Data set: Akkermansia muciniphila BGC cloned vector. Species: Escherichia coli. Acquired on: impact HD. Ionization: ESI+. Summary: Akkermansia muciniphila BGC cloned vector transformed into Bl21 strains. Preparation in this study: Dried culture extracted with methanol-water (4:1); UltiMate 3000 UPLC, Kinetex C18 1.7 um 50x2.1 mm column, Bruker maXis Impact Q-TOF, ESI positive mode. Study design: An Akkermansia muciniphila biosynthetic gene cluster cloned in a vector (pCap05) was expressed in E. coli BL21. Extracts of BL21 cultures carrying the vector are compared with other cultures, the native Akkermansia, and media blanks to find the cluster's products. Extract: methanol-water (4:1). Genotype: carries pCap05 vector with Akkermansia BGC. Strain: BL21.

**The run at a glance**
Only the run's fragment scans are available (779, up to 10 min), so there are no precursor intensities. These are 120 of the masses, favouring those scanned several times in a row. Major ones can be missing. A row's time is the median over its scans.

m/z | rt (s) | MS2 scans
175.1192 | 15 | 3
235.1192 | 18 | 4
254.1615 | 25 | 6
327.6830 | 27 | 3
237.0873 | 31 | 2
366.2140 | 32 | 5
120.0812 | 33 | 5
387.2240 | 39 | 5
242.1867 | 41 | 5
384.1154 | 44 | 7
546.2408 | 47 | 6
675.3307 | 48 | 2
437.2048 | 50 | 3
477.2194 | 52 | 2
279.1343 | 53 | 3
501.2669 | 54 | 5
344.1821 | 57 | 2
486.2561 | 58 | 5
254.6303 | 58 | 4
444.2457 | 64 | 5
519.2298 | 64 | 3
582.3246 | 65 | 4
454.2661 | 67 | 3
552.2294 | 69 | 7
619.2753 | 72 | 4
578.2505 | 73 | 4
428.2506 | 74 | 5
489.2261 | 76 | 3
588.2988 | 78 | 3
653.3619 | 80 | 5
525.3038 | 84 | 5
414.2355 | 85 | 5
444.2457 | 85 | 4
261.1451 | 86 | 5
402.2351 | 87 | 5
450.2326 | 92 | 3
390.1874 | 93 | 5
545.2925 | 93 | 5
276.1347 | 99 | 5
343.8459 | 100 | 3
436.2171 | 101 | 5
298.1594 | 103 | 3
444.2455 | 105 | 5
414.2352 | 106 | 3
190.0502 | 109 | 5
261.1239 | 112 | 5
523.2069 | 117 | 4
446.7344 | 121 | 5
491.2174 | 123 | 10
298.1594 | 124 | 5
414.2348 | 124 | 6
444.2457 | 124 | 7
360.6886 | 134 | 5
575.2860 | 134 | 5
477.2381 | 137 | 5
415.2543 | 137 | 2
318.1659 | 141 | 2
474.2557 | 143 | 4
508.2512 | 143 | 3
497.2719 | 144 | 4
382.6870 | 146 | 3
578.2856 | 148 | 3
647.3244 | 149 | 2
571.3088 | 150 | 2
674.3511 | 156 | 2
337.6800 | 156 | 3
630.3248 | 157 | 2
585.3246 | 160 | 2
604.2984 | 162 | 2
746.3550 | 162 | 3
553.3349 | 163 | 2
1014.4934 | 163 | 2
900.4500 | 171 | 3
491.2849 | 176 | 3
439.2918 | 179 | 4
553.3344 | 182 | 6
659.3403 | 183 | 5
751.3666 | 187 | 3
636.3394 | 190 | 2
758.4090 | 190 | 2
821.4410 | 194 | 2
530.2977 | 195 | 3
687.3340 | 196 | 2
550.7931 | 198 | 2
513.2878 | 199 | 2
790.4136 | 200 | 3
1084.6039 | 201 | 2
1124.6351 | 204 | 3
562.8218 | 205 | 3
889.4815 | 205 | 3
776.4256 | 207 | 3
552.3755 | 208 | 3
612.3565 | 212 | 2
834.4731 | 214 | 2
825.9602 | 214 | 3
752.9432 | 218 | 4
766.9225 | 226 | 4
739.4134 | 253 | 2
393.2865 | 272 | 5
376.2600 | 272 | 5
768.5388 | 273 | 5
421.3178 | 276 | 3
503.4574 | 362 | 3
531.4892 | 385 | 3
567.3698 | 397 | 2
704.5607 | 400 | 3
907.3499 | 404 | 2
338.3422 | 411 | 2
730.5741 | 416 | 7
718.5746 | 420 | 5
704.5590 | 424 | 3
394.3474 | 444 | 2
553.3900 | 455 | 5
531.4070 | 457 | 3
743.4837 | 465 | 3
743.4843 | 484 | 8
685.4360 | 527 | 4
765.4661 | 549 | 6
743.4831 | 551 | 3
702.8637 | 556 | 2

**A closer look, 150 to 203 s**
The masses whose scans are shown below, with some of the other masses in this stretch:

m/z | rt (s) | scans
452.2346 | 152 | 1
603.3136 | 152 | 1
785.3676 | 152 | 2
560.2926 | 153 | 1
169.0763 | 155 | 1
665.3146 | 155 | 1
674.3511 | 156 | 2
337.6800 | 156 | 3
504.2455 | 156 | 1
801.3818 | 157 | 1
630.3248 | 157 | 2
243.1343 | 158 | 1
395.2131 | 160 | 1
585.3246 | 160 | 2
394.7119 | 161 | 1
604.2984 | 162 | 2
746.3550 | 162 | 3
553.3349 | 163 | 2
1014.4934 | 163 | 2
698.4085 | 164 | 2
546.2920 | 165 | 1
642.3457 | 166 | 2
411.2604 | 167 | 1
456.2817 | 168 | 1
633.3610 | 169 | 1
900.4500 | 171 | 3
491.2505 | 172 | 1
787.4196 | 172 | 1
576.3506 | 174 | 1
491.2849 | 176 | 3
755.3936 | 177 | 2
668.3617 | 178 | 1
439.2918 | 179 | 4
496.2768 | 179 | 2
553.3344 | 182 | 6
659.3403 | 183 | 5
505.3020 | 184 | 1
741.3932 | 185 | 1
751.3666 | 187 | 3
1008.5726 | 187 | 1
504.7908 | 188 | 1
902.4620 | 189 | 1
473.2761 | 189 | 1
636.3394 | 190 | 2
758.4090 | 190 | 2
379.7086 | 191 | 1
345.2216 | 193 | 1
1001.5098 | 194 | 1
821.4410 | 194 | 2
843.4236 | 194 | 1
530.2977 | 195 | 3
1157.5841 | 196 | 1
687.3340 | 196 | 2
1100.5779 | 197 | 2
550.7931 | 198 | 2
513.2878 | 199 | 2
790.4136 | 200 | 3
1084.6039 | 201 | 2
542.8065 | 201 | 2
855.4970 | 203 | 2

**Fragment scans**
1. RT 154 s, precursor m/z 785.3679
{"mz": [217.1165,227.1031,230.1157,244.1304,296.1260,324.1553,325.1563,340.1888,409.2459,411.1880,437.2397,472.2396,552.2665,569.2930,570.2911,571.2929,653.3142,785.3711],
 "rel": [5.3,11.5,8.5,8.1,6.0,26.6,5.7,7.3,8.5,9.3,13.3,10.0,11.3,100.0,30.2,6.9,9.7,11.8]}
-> Ion formula probably C33H53N8O14+. (p = 0.59).
Fragment ions:
- 785.3711 = precursor
- 230.1157 = C10H12N7+
- 227.1031 = C10H15N2O4+

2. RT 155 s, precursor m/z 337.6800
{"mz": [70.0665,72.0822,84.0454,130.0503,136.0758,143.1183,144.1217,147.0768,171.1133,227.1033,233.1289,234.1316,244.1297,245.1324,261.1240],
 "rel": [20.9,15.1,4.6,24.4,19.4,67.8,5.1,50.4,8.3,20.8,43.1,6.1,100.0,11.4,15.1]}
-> Low-mass fragments fit 136.0758 C8H10NO+, 130.0503 C5H8NO3+. Commonly read as 136.0758 (tyrosine immonium), though other structures fit. No formula scored well. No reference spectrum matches.

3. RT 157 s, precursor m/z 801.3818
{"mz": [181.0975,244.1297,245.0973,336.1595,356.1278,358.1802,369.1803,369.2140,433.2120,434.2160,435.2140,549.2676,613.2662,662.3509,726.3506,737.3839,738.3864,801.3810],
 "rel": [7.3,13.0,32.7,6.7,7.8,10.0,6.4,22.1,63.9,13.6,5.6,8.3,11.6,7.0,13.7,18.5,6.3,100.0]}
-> Losses from the precursor: C2H5NO2 to 726.3506. No formula scored well. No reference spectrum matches.

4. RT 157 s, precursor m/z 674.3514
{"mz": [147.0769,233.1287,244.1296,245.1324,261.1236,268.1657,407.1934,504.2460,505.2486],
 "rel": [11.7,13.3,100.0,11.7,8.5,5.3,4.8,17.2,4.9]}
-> [M+H]+ of C32H47N7O9; a weak lead is CC(N)C(=O)NC(C(=O)N1CCCC1C(=O)NC(Cc1ccc(O)cc1)C(=O)N1CCCC1C(=O)NC(CCC(N)=O)C(=O)O)C(C)C or something close to it. (p = 0.51).
Fragment ions:
- 504.2460 = C24H34N5O7+
- 407.1934 = C19H27N4O6+
- 268.1657 = C13H22N3O3+
- 261.1236 = C14H17N2O3+
- 244.1296 = C10H18N3O4+
- 233.1287 = C13H17N2O2+
- 147.0769 = C5H11N2O3+

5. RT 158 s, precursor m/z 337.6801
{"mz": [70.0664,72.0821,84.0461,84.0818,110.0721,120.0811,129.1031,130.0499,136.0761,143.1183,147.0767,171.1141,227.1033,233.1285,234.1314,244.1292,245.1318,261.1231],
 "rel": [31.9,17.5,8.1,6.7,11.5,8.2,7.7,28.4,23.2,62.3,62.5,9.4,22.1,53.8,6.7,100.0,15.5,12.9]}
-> Low-mass fragments fit 136.0761 C8H10NO+, 130.0499 C5H8NO3+, 129.1031 C6H13N2O+, 120.0811 C8H10N+. Commonly read as 136.0761 (tyrosine immonium), though other structures fit. No formula scored well. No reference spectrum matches.

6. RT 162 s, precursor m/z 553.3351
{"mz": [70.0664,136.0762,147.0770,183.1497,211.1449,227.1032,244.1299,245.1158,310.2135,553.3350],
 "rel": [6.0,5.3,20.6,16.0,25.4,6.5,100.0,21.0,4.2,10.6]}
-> [M+H]+ of C26H44N6O7; a weak lead is CC(C)CC(N)C(=O)N1CCCC1C(=O)NC(C(=O)N1CCCC1C(=O)NC(CCC(N)=O)C(=O)O)C(C)C or something close to it. (p = 0.53).
Fragment ions:
- 553.3350 = precursor
- 310.2135 = C16H28N3O3+
- 245.1158 = C11H13N6O+
- 244.1299 = C10H18N3O4+
- 227.1032 = C10H15N2O4+
- 211.1449 = C11H19N2O2+
- 183.1497 = C10H19N2O+
- 147.0770 = C5H11N2O3+
- 136.0762 = C8H10NO+

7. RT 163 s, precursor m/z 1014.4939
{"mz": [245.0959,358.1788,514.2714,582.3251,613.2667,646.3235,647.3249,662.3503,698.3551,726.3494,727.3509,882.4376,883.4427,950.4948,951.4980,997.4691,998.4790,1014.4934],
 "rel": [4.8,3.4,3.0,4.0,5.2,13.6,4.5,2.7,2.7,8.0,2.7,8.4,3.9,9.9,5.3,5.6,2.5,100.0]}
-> Losses from the precursor: NH3 to 997.4691. No formula scored well. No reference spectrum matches.

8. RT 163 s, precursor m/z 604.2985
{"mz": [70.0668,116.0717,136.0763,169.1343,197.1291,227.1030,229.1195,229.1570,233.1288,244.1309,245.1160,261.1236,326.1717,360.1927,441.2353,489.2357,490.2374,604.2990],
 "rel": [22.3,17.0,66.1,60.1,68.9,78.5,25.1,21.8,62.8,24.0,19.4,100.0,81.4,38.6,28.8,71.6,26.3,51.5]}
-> [M+H]+ of C29H41N5O9; probably beta-casochemotide-1, CC(C)C(NC(=O)C1CCCN1C(=O)C(N)Cc1ccc(O)cc1)C(=O)NC(CCC(=O)O)C(=O)N1CCCC1C(=O)O or a near isomer. (p = 0.72). Likely class: Polypeptides.
Fragment ions:
- 604.2990 = precursor
- 489.2357 = C24H33N4O7+
- 441.2353 = C20H33N4O7+
- 360.1927 = C19H26N3O4+
- 326.1717 = C15H24N3O5+
- 261.1236 = C14H17N2O3+
- 245.1160 = C13H15N3O2+•
- 233.1288 = C13H17N2O2+
- 229.1195 = C10H17N2O4+
- 227.1030 = C10H15N2O4+
- 197.1291 = C10H17N2O2+
- 169.1343 = C9H17N2O+
- 136.0763 = C8H10NO+
- 116.0717 = C5H10NO2+

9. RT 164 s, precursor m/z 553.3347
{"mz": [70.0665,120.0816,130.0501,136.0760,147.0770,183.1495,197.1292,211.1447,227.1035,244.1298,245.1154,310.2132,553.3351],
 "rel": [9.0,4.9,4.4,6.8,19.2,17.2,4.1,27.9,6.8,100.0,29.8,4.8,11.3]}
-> [M+H]+ of C26H44N6O7; a weak lead is CC(C)CC(N)C(=O)N1CCCC1C(=O)NC(C(=O)N1CCCC1C(=O)NC(CCC(N)=O)C(=O)O)C(C)C or something close to it. (p = 0.58).
Fragment ions:
- 553.3351 = precursor
- 310.2132 = C16H28N3O3+
- 245.1154 = C11H13N6O+
- 244.1298 = C10H18N3O4+
- 227.1035 = C10H15N2O4+
- 211.1447 = C11H19N2O2+
- 197.1292 = C10H17N2O2+
- 183.1495 = C10H19N2O+
- 147.0770 = C5H11N2O3+
- 136.0760 = C8H10NO+
- 130.0501 = C5H8NO3+
- 120.0816 = C8H10N+

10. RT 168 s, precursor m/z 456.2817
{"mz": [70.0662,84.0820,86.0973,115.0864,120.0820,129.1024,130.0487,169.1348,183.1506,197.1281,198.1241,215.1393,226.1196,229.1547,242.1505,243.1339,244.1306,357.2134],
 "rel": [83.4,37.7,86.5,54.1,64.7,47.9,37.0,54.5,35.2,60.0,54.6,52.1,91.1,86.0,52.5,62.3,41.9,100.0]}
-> Ion formula probably C21H38N5O6+. (p = 0.54).
Fragment ions:
- 357.2134 = C16H29N4O5+ loss of C5H9NO
- 244.1306 = C10H18N3O4+
- 243.1339 = C11H19N2O4+
- 242.1505 = C11H20N3O3+
- 229.1547 = C11H21N2O3+
- 226.1196 = C10H16N3O3+
- 215.1393 = C10H19N2O3+
- 198.1241 = C9H16N3O2+
- 197.1281 = C8H15N5O+•
- 183.1506 = C10H19N2O+
- 169.1348 = C9H17N2O+
- 129.1024 = C6H13N2O+
- 120.0820 = C8H10N+
- 115.0864 = C5H11N2O+
- 86.0973 = C5H12N+
- 84.0820 = C5H10N+
- 70.0662 = C4H8N+

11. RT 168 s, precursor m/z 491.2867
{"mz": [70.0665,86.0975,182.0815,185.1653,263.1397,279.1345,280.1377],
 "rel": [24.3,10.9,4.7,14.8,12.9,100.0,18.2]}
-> Ion formula probably C25H39N4O6+. (p = 0.61).
Fragment ions:
- 279.1345 = C14H19N2O4+
- 263.1397 = C14H19N2O3+
- 185.1653 = C10H21N2O+
- 182.0815 = C9H12NO3+
- 86.0975 = C5H12N+

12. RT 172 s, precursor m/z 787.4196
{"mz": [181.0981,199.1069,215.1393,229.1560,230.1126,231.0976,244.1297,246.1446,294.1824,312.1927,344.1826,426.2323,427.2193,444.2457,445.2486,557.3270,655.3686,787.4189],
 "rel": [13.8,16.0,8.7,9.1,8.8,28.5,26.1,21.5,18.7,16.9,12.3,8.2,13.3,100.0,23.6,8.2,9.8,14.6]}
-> C34H59N8O13+; most likely C34H58N8O13 as [M+H]+. No structure assigned. (p = 0.89).
Fragment ions:
- 787.4189 = precursor
- 655.3686 = C30H51N6O10+
- 557.3270 = C20H45N8O10+
- 426.2323 = C14H32N7O8+
- 344.1826 = C15H26N3O6+
- 312.1927 = C15H26N3O4+
- 294.1824 = C15H24N3O3+
- 244.1297 = C10H18N3O4+
- 231.0976 = C9H15N2O5+
- 229.1560 = C11H21N2O3+
- 215.1393 = C10H19N2O3+
- 199.1069 = C7H13N5O2+•
- 181.0981 = C9H13N2O2+

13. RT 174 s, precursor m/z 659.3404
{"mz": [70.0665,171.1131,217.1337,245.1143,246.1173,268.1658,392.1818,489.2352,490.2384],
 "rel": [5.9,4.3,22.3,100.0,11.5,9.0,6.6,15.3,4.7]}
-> [M+H]+ of C32H46N6O9; probably CC(NC(=O)C(N)C(C)C)C(=O)N1CCCC1C(=O)NC(Cc1ccccc1)C(=O)N1CCCC1C(=O)NC(CCC(=O)O)C(=O)O or a near isomer. (p = 0.80).
Fragment ions:
- 489.2352 = C24H33N4O7+
- 268.1658 = C13H22N3O3+
- 245.1143 = C10H17N2O5+
- 217.1337 = C13H17N2O+
- 171.1131 = C8H15N2O2+

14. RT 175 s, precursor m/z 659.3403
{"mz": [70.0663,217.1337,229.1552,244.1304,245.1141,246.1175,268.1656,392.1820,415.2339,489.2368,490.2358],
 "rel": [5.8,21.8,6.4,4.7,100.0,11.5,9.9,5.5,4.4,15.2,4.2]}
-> [M+H]+ of C32H46N6O9; a weak lead is CC(NC(=O)C(N)C(C)C)C(=O)N1CCCC1C(=O)NC(Cc1ccccc1)C(=O)N1CCCC1C(=O)NC(CCC(=O)O)C(=O)O or something close to it. (p = 0.52).
Fragment ions:
- 489.2368 = C24H33N4O7+
- 392.1820 = C19H26N3O6+
- 268.1656 = C13H22N3O3+
- 245.1141 = C10H17N2O5+
- 244.1304 = C10H18N3O4+
- 229.1552 = C11H21N2O3+
- 217.1337 = C13H17N2O+
- 70.0663 = C4H8N+
Ranked candidates for C32H46N6O9 [M+H]+:
- CC(NC(=O)C(N)C(C)C)C(=O)N1CCCC1C(=O)NC(Cc1ccccc1)C(=O)N1CCCC1C(=O)NC(CCC(=O)O)C(=O)O: 39%
- not listed: 61%

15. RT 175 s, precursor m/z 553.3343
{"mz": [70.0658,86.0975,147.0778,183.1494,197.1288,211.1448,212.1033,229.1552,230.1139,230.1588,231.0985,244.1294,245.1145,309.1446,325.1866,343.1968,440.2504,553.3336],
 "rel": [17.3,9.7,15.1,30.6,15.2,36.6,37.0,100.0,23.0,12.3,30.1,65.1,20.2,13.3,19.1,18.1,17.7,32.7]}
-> C26H45N6O7+; most likely C26H44N6O7 as [M+H]+. No structure assigned. (p = 0.71).
Fragment ions:
- 553.3336 = precursor
- 440.2504 = C20H34N5O6+
- 309.1446 = C15H21N2O5+
- 244.1294 = C10H18N3O4+
- 231.0985 = C9H15N2O5+
- 230.1139 = C9H16N3O4+
- 229.1552 = C11H21N2O3+
- 212.1033 = C9H14N3O3+
- 211.1448 = C11H19N2O2+
- 197.1288 = C10H17N2O2+
- 183.1494 = C10H19N2O+
- 147.0778 = C5H11N2O3+
- 86.0975 = C5H12N+
- 70.0658 = C4H8N+

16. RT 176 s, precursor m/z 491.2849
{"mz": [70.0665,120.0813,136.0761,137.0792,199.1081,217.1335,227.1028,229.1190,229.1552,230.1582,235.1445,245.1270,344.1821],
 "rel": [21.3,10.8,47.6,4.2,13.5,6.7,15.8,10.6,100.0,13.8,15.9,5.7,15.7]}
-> C25H39N4O6+; most likely C25H38N4O6 as [M+H]+. No structure assigned. (p = 0.80).
Fragment ions:
- 344.1821 = C15H26N3O6+
- 235.1445 = C13H19N2O2+
- 229.1552 = C11H21N2O3+
- 229.1190 = C10H17N2O4+
- 227.1028 = C10H15N2O4+
- 217.1335 = C13H17N2O+
- 199.1081 = C9H15N2O3+
- 136.0761 = C8H10NO+
- 120.0813 = C8H10N+
Ranked candidates for C25H38N4O6 [M+H]+:
- tyrosyl-l-valyl-l-prolyl-l-leucine, CC(C)CC(NC(=O)C1CCCN1C(=O)C(NC(=O)C(N)Cc1ccc(O)cc1)C(C)C)C(=O)O: 10%
- not listed: 90%

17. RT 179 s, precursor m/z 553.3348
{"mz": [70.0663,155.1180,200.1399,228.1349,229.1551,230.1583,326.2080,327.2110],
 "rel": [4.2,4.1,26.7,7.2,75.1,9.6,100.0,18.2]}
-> [M+H]+ of C26H44N6O7; a weak lead is CCC(C)C(NC(=O)C(N)CC(N)=O)C(=O)N1CCCC1C(=O)N1CCCC1C(=O)NC(CC(C)C)C(=O)O or something close to it. (p = 0.53).
Fragment ions:
- 326.2080 = C16H28N3O4+
- 229.1551 = C11H21N2O3+
- 228.1349 = C10H18N3O3+
- 200.1399 = C9H18N3O2+
- 155.1180 = C8H15N2O+
- 70.0663 = C4H8N+

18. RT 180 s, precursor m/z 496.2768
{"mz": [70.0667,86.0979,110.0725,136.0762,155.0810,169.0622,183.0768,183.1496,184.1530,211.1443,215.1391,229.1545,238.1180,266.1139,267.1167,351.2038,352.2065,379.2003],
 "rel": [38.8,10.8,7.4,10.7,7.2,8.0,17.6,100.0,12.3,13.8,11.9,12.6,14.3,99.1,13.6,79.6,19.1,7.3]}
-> C23H38N5O7+; most likely C23H37N5O7 as [M+H]+. No structure assigned. (p = 0.80).
Fragment ions:
- 351.2038 = C17H27N4O4+
- 266.1139 = C12H16N3O4+
- 229.1545 = C11H21N2O3+
- 215.1391 = C10H19N2O3+
- 211.1443 = C11H19N2O2+
- 183.1496 = C10H19N2O+
- 183.0768 = C8H11N2O3+
- 169.0622 = C7H9N2O3+
- 136.0762 = C8H10NO+
- 110.0725 = C5H8N3+
Ranked candidates for C23H37N5O7 [M+H]+:
- CCC(C)C(NC(=O)C1CCCN1C(=O)CNC(=O)C1CCC(=O)N1)C(=O)NC(C(=O)O)C(C)C (in silico): 9%
- CC(C)CC(NC(=O)C1CCCN1C(=O)CNC(=O)C1CCC(=O)N1)C(=O)NC(C(=O)O)C(C)C (in silico): 3%
- not listed: 88%

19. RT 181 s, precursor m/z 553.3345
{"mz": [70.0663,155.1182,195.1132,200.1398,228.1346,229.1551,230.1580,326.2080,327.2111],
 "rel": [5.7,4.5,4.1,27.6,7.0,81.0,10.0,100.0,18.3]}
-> [M+H]+ of C26H44N6O7; a weak lead is CCC(C)C(NC(=O)C(N)CC(N)=O)C(=O)N1CCCC1C(=O)N1CCCC1C(=O)NC(CC(C)C)C(=O)O or something close to it. (p = 0.53). Likely class: Polypeptides.
Fragment ions:
- 326.2080 = C16H28N3O4+
- 229.1551 = C11H21N2O3+
- 228.1346 = C10H18N3O3+
- 200.1398 = C9H18N3O2+
- 195.1132 = C10H15N2O2+
- 155.1182 = C8H15N2O+
- 70.0663 = C4H8N+

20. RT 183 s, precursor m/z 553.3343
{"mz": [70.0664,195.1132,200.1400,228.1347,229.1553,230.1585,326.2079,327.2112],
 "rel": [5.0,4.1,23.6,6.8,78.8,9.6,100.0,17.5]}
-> [M+H]+ of C26H44N6O7; a weak lead is CCC(C)C(NC(=O)C(N)CC(N)=O)C(=O)N1CCCC1C(=O)N1CCCC1C(=O)NC(CC(C)C)C(=O)O or something close to it. (p = 0.53). Likely class: Polypeptides.
Fragment ions:
- 326.2079 = C16H28N3O4+
- 229.1553 = C11H21N2O3+
- 228.1347 = C10H18N3O3+
- 200.1400 = C9H18N3O2+
- 195.1132 = C10H15N2O2+

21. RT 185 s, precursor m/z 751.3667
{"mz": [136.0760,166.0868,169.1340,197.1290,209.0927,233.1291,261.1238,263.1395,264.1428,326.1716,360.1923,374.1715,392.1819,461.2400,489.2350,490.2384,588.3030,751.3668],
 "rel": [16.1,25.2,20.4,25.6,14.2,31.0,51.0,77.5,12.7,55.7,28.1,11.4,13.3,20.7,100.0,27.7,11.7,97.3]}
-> [M+H]+ of C38H50N6O10; probably CC(C)C(NC(=O)C1CCCN1C(=O)C(N)Cc1ccc(O)cc1)C(=O)NC(CCC(=O)O)C(=O)N1CCCC1C(=O)NC(Cc1ccccc1)C(=O)O or a near isomer. (p = 0.78). Likely class: Carboxylic acids and derivatives.
Fragment ions:
- 751.3668 = precursor
- 588.3030 = C29H42N5O8+
- 489.2350 = C24H33N4O7+
- 392.1819 = C19H26N3O6+
- 374.1715 = C19H24N3O5+
- 360.1923 = C19H26N3O4+
- 326.1716 = C15H24N3O5+
- 263.1395 = C14H19N2O3+
- 261.1238 = C14H17N2O3+
- 233.1291 = C13H17N2O2+
- 209.0927 = C10H13N2O3+
- 197.1290 = C10H17N2O2+
- 169.1340 = C9H17N2O+
- 166.0868 = C9H12NO2+
- 136.0760 = C8H10NO+

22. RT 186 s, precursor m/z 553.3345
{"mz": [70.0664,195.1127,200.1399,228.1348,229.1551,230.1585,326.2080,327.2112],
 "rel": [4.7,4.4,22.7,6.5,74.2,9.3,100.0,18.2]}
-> [M+H]+ of C26H44N6O7; a weak lead is CCC(C)C(NC(=O)C(N)CC(N)=O)C(=O)N1CCCC1C(=O)N1CCCC1C(=O)NC(CC(C)C)C(=O)O or something close to it. (p = 0.53).
Fragment ions:
- 326.2080 = C16H28N3O4+
- 229.1551 = C11H21N2O3+
- 228.1348 = C10H18N3O3+
- 200.1399 = C9H18N3O2+
- 195.1127 = C10H15N2O2+

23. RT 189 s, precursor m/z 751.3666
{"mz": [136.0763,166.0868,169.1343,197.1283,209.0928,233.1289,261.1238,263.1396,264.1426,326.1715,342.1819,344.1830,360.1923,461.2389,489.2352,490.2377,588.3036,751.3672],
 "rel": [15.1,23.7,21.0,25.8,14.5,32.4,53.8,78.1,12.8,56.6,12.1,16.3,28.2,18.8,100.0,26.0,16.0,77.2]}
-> [M+H]+ of C38H50N6O10; probably CC(C)C(NC(=O)C1CCCN1C(=O)C(N)Cc1ccc(O)cc1)C(=O)NC(CCC(=O)O)C(=O)N1CCCC1C(=O)NC(Cc1ccccc1)C(=O)O or a near isomer. (p = 0.77). Likely class: Carboxylic acids and derivatives.
Fragment ions:
- 751.3672 = precursor
- 588.3036 = C29H42N5O8+
- 489.2352 = C24H33N4O7+
- 461.2389 = C22H37O10+
- 360.1923 = C19H26N3O4+
- 344.1830 = C15H26N3O6+
- 342.1819 = C19H24N3O3+
- 326.1715 = C15H24N3O5+
- 263.1396 = C14H19N2O3+
- 261.1238 = C14H17N2O3+
- 233.1289 = C13H17N2O2+
- 209.0928 = C10H13N2O3+
- 197.1283 = C10H17N2O2+
- 169.1343 = C9H17N2O+
- 166.0868 = C9H12NO2+
- 136.0763 = C8H10NO+

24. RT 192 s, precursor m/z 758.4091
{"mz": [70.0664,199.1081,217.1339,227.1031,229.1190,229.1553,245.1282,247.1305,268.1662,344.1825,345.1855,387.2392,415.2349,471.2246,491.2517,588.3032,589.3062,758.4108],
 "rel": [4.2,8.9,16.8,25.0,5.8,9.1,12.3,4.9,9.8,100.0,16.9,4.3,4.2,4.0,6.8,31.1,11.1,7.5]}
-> C37H56N7O10+; most likely C37H55N7O10 as [M+H]+. No structure assigned. (p = 0.88). Likely class: Carboxylic acids and derivatives.
Fragment ions:
- 758.4108 = precursor
- 588.3032 = C29H42N5O8+
- 491.2517 = C24H35N4O7+
- 344.1825 = C15H26N3O6+
- 268.1662 = C13H22N3O3+
- 245.1282 = C12H15N5O+•
- 229.1553 = C11H21N2O3+
- 229.1190 = C10H17N2O4+
- 227.1031 = C10H15N2O4+
- 217.1339 = C13H17N2O+
- 199.1081 = C9H15N2O3+
Ranked candidates for C37H55N7O10 [M+H]+:
- CC(NC(=O)C(N)C(C)C)C(=O)N1CCCC1C(=O)NC(Cc1ccccc1)C(=O)N1CCCC1C(=O)NC(CCC(=O)O)C(=O)NC(C(=O)O)C(C)C (in silico): 22%
- not listed: 78%

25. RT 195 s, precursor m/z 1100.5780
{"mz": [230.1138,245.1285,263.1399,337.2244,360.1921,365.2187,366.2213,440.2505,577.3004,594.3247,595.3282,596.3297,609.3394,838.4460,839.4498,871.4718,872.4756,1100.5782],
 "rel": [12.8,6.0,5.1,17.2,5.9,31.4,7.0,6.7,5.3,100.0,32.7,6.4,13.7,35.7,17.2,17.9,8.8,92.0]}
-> The ion is C55H78N11O13+. (p = 0.98).
Fragment ions:
- 1100.5782 = precursor
- 360.1921 = C19H26N3O4+
- 263.1399 = C14H19N2O3+
- 245.1285 = C14H17N2O2+
- 230.1138 = C9H16N3O4+

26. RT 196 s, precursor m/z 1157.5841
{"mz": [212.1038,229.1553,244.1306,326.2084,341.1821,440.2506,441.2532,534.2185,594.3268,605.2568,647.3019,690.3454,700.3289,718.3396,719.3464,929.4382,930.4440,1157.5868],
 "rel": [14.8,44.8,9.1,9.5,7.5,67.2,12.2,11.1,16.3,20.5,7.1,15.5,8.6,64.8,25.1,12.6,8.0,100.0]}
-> Ion formula probably C53H81N12O17+. (p = 0.51).
Fragment ions:
- 1157.5868 = precursor
- 326.2084 = C16H28N3O4+
- 229.1553 = C11H21N2O3+
- 212.1038 = C9H14N3O3+

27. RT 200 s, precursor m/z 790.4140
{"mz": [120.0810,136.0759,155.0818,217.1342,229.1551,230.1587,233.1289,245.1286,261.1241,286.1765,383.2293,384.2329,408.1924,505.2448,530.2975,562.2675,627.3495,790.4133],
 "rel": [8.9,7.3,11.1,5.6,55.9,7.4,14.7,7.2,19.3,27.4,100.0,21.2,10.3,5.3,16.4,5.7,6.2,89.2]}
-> [M+H]+ of C41H55N7O9; probably CCC(C)C(NC(=O)C1CCCN1C(=O)CNC(=O)C1CCCN1C(=O)C(Cc1ccccc1)NC(=O)C1CCCN1C(=O)C(N)Cc1ccc(O)cc1)C(=O)O or a near isomer. (p = 0.73).
Fragment ions:
- 790.4133 = precursor
- 562.2675 = C30H36N5O6+
- 530.2975 = C27H40N5O6+
- 408.1924 = C23H26N3O4+
- 286.1765 = C13H24N3O4+
- 261.1241 = C14H17N2O3+
- 245.1286 = C14H17N2O2+
- 233.1289 = C13H17N2O2+
- 229.1551 = C11H21N2O3+
- 217.1342 = C13H17N2O+
- 155.0818 = C7H11N2O2+
- 136.0759 = C8H10NO+
- 120.0810 = C8H10N+

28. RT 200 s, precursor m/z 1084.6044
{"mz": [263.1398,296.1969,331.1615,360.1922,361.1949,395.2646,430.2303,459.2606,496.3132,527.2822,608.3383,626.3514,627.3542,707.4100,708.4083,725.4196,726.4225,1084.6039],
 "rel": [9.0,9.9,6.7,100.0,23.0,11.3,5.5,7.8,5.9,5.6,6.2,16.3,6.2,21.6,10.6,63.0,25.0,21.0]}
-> [M+H]+ of C52H81N11O14; a weak lead is CC(C)C(NC(=O)C(NC(=O)C1CCCN1C(=O)C(NC(=O)C(CCC(N)=O)NC(=O)C(N)C(C)O)C(C)O)C(C)C)C(=O)NC(C(=O)N1CCCC1C(=O)N1CCCC1C(=O)NC(Cc1ccccc1)C(=O)O)C(C)C or something close to it. (p = 0.51).
Fragment ions:
- 1084.6039 = precursor
- 360.1922 = C19H26N3O4+
- 263.1398 = C14H19N2O3+
Ranked candidates for C52H81N11O14 [M+H]+:
- CC(C)C(NC(=O)C(NC(=O)C1CCCN1C(=O)C(NC(=O)C(CCC(N)=O)NC(=O)C(N)C(C)O)C(C)O)C(C)C)C(=O)NC(C(=O)N1CCCC1C(=O)N1CCCC1C(=O)NC(Cc1ccccc1)C(=O)O)C(C)C: 15%
- not listed: 85%

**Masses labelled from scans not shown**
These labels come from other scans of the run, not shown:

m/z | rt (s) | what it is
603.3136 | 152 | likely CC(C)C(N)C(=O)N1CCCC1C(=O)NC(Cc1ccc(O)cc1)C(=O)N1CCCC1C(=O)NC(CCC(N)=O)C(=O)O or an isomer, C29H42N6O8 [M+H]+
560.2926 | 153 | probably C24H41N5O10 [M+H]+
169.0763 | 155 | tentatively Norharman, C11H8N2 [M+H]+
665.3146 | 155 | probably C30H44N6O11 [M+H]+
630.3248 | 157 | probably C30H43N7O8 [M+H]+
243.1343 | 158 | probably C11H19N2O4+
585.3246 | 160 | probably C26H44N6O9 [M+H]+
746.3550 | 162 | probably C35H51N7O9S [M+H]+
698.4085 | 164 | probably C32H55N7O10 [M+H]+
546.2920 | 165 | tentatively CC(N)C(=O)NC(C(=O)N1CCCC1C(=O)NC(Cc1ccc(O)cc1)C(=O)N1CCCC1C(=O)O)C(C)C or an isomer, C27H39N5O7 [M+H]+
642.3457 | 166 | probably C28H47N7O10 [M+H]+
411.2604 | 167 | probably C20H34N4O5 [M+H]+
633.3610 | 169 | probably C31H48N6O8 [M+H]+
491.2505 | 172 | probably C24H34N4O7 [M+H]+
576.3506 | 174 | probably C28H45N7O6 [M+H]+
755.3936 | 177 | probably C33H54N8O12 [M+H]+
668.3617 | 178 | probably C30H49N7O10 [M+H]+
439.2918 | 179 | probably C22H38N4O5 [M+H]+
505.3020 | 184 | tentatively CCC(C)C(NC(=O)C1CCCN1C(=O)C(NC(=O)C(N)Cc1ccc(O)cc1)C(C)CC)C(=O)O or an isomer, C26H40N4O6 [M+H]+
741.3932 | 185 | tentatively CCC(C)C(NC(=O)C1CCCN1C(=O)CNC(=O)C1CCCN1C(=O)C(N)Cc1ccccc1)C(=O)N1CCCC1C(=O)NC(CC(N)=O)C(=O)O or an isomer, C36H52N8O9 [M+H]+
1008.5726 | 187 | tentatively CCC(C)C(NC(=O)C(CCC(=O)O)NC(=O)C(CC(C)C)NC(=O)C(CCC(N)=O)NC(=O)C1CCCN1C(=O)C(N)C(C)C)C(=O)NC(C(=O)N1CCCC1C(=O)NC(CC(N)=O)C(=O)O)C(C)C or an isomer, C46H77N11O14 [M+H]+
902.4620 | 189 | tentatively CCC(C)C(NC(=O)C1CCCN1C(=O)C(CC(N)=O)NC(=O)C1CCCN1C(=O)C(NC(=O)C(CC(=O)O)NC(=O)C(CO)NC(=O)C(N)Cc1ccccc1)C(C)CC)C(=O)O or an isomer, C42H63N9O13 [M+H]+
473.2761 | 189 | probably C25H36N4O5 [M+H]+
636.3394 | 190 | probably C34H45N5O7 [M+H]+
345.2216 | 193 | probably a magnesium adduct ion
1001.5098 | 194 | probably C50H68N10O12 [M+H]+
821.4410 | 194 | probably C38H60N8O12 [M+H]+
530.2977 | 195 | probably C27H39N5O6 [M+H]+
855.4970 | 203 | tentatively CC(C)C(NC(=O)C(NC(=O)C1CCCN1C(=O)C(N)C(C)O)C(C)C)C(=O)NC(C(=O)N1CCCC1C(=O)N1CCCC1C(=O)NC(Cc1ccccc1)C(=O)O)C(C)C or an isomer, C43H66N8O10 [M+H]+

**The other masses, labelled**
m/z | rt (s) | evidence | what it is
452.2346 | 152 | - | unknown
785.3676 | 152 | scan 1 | tentatively C33H53N8O14+
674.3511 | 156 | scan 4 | tentatively CC(N)C(=O)NC(C(=O)N1CCCC1C(=O)NC(Cc1ccc(O)cc1)C(=O)N1CCCC1C(=O)NC(CCC(N)=O)C(=O)O)C(C)C or an isomer, C32H47N7O9 [M+H]+
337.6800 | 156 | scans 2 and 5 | unknown
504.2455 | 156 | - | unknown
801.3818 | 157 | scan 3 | unknown
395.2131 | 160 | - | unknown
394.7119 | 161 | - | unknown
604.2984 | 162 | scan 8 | likely beta-casochemotide-1 or an isomer, C29H41N5O9 [M+H]+
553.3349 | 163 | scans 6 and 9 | tentatively CC(C)CC(N)C(=O)N1CCCC1C(=O)NC(C(=O)N1CCCC1C(=O)NC(CCC(N)=O)C(=O)O)C(C)C or an isomer, C26H44N6O7 [M+H]+
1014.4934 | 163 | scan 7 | unknown
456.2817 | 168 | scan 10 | tentatively C21H38N5O6+
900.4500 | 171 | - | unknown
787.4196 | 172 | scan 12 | probably C34H58N8O13 [M+H]+
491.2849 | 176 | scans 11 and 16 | probably C25H38N4O6 [M+H]+
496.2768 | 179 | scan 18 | probably C23H37N5O7 [M+H]+
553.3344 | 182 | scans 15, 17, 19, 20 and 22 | tentatively CCC(C)C(NC(=O)C(N)CC(N)=O)C(=O)N1CCCC1C(=O)N1CCCC1C(=O)NC(CC(C)C)C(=O)O or an isomer, C26H44N6O7 [M+H]+
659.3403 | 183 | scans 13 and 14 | likely CC(NC(=O)C(N)C(C)C)C(=O)N1CCCC1C(=O)NC(Cc1ccccc1)C(=O)N1CCCC1C(=O)NC(CCC(=O)O)C(=O)O or an isomer, C32H46N6O9 [M+H]+
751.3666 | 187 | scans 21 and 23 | likely CC(C)C(NC(=O)C1CCCN1C(=O)C(N)Cc1ccc(O)cc1)C(=O)NC(CCC(=O)O)C(=O)N1CCCC1C(=O)NC(Cc1ccccc1)C(=O)O or an isomer, C38H50N6O10 [M+H]+
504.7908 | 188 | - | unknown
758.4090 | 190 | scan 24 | probably C37H55N7O10 [M+H]+
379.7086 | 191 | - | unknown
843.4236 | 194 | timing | probably [M+Na]+ of the molecule that gives 821.4410 (C38H60N8O12)
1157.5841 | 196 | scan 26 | tentatively C53H81N12O17+
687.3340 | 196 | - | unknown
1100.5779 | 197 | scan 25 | C55H78N11O13+
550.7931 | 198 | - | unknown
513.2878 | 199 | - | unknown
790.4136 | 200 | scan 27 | likely CCC(C)C(NC(=O)C1CCCN1C(=O)CNC(=O)C1CCCN1C(=O)C(Cc1ccccc1)NC(=O)C1CCCN1C(=O)C(N)Cc1ccc(O)cc1)C(=O)O or an isomer, C41H55N7O9 [M+H]+
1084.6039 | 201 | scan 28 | tentatively CC(C)C(NC(=O)C(NC(=O)C1CCCN1C(=O)C(NC(=O)C(CCC(N)=O)NC(=O)C(N)C(C)O)C(C)O)C(C)C)C(=O)NC(C(=O)N1CCCC1C(=O)N1CCCC1C(=O)NC(Cc1ccccc1)C(=O)O)C(C)C or an isomer, C52H81N11O14 [M+H]+
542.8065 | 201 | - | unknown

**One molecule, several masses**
- At 194 s, 2 masses probably come from one molecule, C38H60N8O12: 821.4410 [M+H]+ and 843.4236 [M+Na]+.